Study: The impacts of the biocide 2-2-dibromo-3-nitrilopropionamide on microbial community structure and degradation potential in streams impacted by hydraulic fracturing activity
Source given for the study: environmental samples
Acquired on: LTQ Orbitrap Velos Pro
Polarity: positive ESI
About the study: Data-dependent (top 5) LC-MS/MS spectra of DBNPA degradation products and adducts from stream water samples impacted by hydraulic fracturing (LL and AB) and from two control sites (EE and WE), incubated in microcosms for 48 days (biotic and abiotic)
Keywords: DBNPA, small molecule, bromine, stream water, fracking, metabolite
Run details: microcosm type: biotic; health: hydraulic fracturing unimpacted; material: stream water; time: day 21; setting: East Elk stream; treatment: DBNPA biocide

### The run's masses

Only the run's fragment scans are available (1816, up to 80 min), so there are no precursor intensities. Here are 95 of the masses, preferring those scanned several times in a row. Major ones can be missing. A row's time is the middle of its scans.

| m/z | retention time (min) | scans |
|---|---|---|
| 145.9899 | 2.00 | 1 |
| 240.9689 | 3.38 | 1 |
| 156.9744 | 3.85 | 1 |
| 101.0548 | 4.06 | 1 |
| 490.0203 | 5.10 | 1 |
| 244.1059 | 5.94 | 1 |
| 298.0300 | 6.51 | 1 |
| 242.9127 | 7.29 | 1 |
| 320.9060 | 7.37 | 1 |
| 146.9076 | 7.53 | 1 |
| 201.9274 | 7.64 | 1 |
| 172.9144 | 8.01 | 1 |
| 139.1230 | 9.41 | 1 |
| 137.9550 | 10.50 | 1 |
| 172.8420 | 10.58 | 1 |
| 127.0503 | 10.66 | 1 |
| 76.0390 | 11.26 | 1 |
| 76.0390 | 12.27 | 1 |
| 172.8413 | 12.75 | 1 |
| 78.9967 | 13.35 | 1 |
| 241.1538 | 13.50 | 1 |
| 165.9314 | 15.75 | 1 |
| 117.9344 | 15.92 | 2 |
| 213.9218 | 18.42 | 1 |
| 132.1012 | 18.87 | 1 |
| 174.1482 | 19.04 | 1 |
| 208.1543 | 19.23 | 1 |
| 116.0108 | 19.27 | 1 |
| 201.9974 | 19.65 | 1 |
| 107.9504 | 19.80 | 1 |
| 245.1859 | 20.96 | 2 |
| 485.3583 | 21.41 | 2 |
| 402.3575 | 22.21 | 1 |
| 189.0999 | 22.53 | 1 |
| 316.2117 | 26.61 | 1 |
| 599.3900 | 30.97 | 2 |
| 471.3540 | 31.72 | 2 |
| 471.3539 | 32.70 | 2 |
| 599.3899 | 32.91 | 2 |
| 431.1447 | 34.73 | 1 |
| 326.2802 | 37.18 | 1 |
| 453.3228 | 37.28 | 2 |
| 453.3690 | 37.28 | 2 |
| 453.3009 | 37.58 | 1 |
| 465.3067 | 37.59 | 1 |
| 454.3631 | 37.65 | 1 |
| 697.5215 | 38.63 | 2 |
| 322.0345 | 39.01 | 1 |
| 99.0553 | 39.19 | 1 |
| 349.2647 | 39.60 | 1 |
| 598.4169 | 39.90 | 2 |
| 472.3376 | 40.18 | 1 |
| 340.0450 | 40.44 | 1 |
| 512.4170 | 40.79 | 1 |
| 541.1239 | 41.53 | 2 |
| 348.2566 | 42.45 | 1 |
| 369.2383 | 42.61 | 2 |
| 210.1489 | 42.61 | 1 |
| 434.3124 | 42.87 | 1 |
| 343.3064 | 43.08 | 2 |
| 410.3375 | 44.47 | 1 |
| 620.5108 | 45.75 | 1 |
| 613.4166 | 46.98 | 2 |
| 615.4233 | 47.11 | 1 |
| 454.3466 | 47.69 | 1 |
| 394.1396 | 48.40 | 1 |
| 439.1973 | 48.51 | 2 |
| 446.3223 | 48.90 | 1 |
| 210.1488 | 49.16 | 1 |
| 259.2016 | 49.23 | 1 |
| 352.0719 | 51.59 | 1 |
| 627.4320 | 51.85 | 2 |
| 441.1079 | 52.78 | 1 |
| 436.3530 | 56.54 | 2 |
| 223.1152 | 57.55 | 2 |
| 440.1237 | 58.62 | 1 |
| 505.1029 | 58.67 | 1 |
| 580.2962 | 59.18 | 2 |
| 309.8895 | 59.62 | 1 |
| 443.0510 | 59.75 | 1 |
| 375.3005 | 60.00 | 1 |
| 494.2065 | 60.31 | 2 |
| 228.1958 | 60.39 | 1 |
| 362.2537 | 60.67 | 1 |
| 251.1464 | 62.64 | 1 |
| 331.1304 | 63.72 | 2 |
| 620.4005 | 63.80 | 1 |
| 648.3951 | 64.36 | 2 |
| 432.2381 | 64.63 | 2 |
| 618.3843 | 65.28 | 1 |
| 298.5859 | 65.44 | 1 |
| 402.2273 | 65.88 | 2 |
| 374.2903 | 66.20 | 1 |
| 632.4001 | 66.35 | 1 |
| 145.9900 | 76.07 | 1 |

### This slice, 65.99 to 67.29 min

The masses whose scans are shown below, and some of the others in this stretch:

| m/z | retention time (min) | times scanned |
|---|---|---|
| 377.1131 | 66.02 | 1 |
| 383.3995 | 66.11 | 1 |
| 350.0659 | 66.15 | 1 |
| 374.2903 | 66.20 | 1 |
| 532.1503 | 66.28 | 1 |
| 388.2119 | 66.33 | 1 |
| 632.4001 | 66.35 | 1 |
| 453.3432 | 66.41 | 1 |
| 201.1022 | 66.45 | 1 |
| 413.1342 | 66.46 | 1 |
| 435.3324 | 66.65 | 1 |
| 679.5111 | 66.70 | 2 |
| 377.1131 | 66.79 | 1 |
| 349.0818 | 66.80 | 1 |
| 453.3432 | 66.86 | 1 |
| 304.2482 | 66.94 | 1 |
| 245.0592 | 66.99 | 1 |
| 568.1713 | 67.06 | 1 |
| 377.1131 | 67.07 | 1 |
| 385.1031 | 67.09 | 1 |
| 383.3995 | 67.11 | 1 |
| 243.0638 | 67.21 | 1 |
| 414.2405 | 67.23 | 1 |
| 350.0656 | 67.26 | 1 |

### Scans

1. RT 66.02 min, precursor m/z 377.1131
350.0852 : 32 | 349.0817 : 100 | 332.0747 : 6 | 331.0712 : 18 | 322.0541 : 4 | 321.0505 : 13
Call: Mass differences fit C2H4 to 349.0817, C2H6O to 331.0712, C4H8 to 321.0505.

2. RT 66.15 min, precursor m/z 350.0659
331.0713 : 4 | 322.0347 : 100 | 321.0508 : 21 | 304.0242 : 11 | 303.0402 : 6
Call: Mass differences fit C2H4 to 322.0347, C2H6O to 304.0242.

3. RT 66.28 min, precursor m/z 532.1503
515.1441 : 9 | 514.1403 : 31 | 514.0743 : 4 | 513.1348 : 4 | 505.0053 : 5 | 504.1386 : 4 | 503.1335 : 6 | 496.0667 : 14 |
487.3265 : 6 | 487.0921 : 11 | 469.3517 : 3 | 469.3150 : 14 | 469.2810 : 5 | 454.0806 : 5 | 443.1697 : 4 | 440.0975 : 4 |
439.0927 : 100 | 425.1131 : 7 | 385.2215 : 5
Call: Ion formula probably C31H22N3O6+. Estimated probability 0.73.
Assigned peaks:
  m/z 514.1403 C31H20N3O5+
  m/z 487.0921 C29H15N2O6+
  m/z 439.0927 C25H15N2O6+
  m/z 425.1131 C25H17N2O5+
Structure candidates for C31H21N3O6 [M+H]+, most likely first:
  O=C(O)c1ccccc1C(=O)c1ccc(O)c(N=Nc2c(O)c(C(=O)Nc3ccccc3)cc3ccccc23)c1, p=0.14
  not listed, p=0.86

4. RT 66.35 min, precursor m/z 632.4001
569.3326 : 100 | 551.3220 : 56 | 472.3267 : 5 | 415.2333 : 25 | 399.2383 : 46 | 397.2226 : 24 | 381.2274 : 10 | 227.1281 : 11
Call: Tentative formulas, best first: C32H58NO11+ 0.29.

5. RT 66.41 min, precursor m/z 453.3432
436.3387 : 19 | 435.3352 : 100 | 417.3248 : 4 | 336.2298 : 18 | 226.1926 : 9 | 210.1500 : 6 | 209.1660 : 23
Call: Tentatively O=C1CCCCC(=O)NCCCCCCNC(=O)CCCCC(=O)NCCCCCCN1 or a related isomer (C24H44N4O4, [M+H]+). Estimated probability 0.52. Likely class: Lactams.
Assigned peaks:
  m/z 435.3352 C24H43N4O3+
  m/z 417.3248 C24H41N4O2+
  m/z 210.1500 C12H20NO2+
  m/z 209.1660 C12H21N2O+
Structure candidates for C24H44N4O4 [M+H]+, most likely first:
  O=C1CCCCC(=O)NCCCCCCNC(=O)CCCCC(=O)NCCCCCCN1, p=0.38
  O=C1CCCCCNC(=O)CCCCCNC(=O)CCCCCNC(=O)CCCCCN1, p=0.08
  not listed, p=0.54

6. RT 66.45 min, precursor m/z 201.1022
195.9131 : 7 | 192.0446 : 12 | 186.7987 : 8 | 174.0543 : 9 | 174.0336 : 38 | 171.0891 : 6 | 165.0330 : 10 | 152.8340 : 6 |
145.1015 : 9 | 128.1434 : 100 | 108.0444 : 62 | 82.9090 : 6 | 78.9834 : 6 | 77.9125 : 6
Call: Composition C12H13N2O+; not identified further. Much of the strong signal is not assigned to this ion.

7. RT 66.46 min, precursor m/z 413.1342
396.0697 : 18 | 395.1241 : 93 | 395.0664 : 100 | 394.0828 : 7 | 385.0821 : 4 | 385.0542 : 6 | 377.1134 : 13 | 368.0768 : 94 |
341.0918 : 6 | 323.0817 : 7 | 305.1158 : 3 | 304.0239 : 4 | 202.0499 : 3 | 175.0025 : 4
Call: Mass differences fit H2O to 395.1241, 2 H2O to 377.1134, C2H7N to 368.0768.

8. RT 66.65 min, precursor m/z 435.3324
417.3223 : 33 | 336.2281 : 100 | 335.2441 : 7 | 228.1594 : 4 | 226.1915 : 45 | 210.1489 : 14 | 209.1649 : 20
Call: Ion formula probably C24H43N4O3+. Another ion of the same compound would help confirm this. Estimated probability 0.52.
Assigned peaks:
  m/z 417.3223 C24H41N4O2+
  m/z 336.2281 C18H30N3O3+
  m/z 335.2441 C18H31N4O2+
  m/z 226.1915 C12H24N3O+
  m/z 210.1489 C12H20NO2+
  m/z 209.1649 C12H21N2O+

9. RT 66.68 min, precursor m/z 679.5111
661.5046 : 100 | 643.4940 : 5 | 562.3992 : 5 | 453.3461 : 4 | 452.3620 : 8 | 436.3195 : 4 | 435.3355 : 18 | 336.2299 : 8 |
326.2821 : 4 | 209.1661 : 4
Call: Tentatively O=C1CCCCC(=O)NCCCCCCNC(=O)CCCCC(=O)NCCCCCCNC(=O)CCCCC(=O)NCCCCCCN1 or a related isomer (C36H66N6O6, [M+H]+). Estimated probability 0.51.
Assigned peaks:
  m/z 661.5046 C36H65N6O5+
  m/z 643.4940 C36H63N6O4+
  m/z 452.3620 C24H46N5O3+
  m/z 435.3355 C24H43N4O3+
Structure candidates for C36H66N6O6 [M+H]+, most likely first:
  O=C1CCCCC(=O)NCCCCCCNC(=O)CCCCC(=O)NCCCCCCNC(=O)CCCCC(=O)NCCCCCCN1, p=0.38
  not listed, p=0.62

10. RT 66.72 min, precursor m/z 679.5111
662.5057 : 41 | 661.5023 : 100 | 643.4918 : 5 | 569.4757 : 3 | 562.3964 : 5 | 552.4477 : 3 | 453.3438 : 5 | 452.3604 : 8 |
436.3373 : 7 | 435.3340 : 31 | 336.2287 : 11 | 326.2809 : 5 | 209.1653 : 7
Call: Tentatively O=C1CCCCC(=O)NCCCCCCNC(=O)CCCCC(=O)NCCCCCCNC(=O)CCCCC(=O)NCCCCCCN1 or a related isomer (C36H66N6O6, [M+H]+). Estimated probability 0.51.
Assigned peaks:
  m/z 661.5023 C36H65N6O5+
  m/z 643.4918 C36H63N6O4+
  m/z 562.3964 C30H52N5O5+
  m/z 453.3438 C24H45N4O4+
  m/z 452.3604 C24H46N5O3+
  m/z 435.3340 C24H43N4O3+
  m/z 336.2287 C18H30N3O3+
  m/z 326.2809 C18H36N3O2+
  m/z 209.1653 C12H21N2O+
Structure candidates for C36H66N6O6 [M+H]+, most likely first:
  O=C1CCCCC(=O)NCCCCCCNC(=O)CCCCC(=O)NCCCCCCNC(=O)CCCCC(=O)NCCCCCCN1, p=0.37
  not listed, p=0.63

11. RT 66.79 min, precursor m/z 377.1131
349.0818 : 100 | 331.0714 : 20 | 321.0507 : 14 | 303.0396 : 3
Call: Tentative formulas, best first: C21H17N2O5+ 0.44. Mass differences fit C2H4 to 349.0818, C2H6O to 331.0714, C4H8 to 321.0507.

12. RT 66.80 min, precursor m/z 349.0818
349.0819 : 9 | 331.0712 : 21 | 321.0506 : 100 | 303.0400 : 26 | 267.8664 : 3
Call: Tentative formulas, best first: C19H13N2O5+ 0.70; C17H18O6P+ 0.16. The first would be C19H12N2O5 as [M+H]+. If C19H13N2O5+: assigned ions: 331.0712 C19H11N2O4+, 321.0506 C17H9N2O5+. Mass differences fit H2O to 331.0712, C2H4 to 321.0506, C2H6O to 303.0400.

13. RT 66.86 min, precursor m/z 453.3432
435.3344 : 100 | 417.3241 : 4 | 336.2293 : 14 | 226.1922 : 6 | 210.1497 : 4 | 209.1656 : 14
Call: Tentatively O=C1CCCCC(=O)NCCCCCCNC(=O)CCCCC(=O)NCCCCCCN1 or a related isomer (C24H44N4O4, [M+H]+). Estimated probability 0.52. Likely class: Lactams.
Assigned peaks:
  m/z 435.3344 C24H43N4O3+
  m/z 336.2293 C18H30N3O3+
  m/z 226.1922 C12H24N3O+
  m/z 210.1497 C12H20NO2+
  m/z 209.1656 C12H21N2O+
Structure candidates for C24H44N4O4 [M+H]+, most likely first:
  O=C1CCCCC(=O)NCCCCCCNC(=O)CCCCC(=O)NCCCCCCN1, p=0.38
  O=C1CCCCCNC(=O)CCCCCNC(=O)CCCCCNC(=O)CCCCCN1, p=0.08
  not listed, p=0.54

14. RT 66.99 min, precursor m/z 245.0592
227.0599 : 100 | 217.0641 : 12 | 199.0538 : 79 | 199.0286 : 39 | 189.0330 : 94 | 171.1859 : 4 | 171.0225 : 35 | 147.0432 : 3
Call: Mass differences fit CO to 217.0641, CH2O2 to 199.0538.

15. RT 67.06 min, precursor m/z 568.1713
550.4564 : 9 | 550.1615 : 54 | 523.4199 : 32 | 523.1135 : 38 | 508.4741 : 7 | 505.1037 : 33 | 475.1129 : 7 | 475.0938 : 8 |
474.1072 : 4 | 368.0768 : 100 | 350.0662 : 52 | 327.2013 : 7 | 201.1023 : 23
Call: Tentative formulas, best first: C31H26N3O8+ 0.43; C26H31N3NaO8S+ 0.21. Mass differences fit H2O to 550.1615, C2H7N to 523.1135.

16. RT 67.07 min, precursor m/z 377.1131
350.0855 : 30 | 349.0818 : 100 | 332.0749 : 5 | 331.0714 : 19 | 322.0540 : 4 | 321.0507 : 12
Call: Tentative formulas, best first: C21H17N2O5+ 0.27. Mass differences fit C2H4 to 349.0818, C2H6O to 331.0714, C4H8 to 321.0507.

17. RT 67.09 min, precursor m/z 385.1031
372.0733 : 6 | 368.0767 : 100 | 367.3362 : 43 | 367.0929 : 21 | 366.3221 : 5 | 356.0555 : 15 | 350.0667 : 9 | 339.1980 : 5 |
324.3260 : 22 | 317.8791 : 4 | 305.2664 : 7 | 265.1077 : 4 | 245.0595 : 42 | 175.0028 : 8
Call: Mass differences fit NH3 to 368.0767, H2O to 367.0929.

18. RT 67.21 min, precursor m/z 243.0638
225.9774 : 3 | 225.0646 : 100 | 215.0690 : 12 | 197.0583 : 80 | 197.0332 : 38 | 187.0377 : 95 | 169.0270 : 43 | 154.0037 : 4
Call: Mass differences fit CO to 215.0690, CH2O2 to 197.0583.

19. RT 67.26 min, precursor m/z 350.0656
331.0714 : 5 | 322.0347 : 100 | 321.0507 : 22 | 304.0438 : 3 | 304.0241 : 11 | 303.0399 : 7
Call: Mass differences fit C2H4 to 322.0347, C2H6O to 304.0241.

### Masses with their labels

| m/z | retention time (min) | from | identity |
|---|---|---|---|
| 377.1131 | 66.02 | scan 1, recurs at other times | unknown (perhaps background, or a peak's tail) |
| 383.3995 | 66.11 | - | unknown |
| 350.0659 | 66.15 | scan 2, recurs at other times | unknown (perhaps background, or a peak's tail) |
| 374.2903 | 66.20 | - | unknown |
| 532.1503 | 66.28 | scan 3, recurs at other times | tentatively C31H22N3O6+ (perhaps background, or a peak's tail) |
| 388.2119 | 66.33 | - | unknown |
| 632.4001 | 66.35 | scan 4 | unknown |
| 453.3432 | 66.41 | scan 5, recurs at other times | tentatively O=C1CCCCC(=O)NCCCCCCNC(=O)CCCCC(=O)NCCCCCCN1 or an isomer, C24H44N4O4 [M+H]+, usually a lab contaminant (perhaps background, or a peak's tail) |
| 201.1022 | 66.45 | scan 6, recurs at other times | probably C12H13N2O+ (the spectrum may be mixed) (perhaps background, or a peak's tail) |
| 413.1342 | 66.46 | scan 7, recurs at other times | unknown (perhaps background, or a peak's tail) |
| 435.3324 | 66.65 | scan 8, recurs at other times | tentatively C24H43N4O3+ (perhaps background, or a peak's tail) |
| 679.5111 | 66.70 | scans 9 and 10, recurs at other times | tentatively O=C1CCCCC(=O)NCCCCCCNC(=O)CCCCC(=O)NCCCCCCNC(=O)CCCCC(=O)NCCCCCCN1 or an isomer, C36H66N6O6 [M+H]+, usually a lab contaminant (perhaps background, or a peak's tail) |
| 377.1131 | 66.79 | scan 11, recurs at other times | unknown (perhaps background, or a peak's tail) |
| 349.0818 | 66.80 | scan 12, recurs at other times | unknown (perhaps background, or a peak's tail) |
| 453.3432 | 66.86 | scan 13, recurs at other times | tentatively O=C1CCCCC(=O)NCCCCCCNC(=O)CCCCC(=O)NCCCCCCN1 or an isomer, C24H44N4O4 [M+H]+, usually a lab contaminant (perhaps background, or a peak's tail) |
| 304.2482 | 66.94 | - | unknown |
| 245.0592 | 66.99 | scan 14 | unknown |
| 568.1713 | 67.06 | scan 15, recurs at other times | unknown (perhaps background, or a peak's tail) |
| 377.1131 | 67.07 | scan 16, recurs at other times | unknown (perhaps background, or a peak's tail) |
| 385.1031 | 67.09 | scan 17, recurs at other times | unknown (perhaps background, or a peak's tail) |
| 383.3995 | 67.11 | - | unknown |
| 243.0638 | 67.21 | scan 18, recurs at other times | unknown (perhaps background, or a peak's tail) |
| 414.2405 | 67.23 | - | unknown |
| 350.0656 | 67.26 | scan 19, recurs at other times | unknown (perhaps background, or a peak's tail) |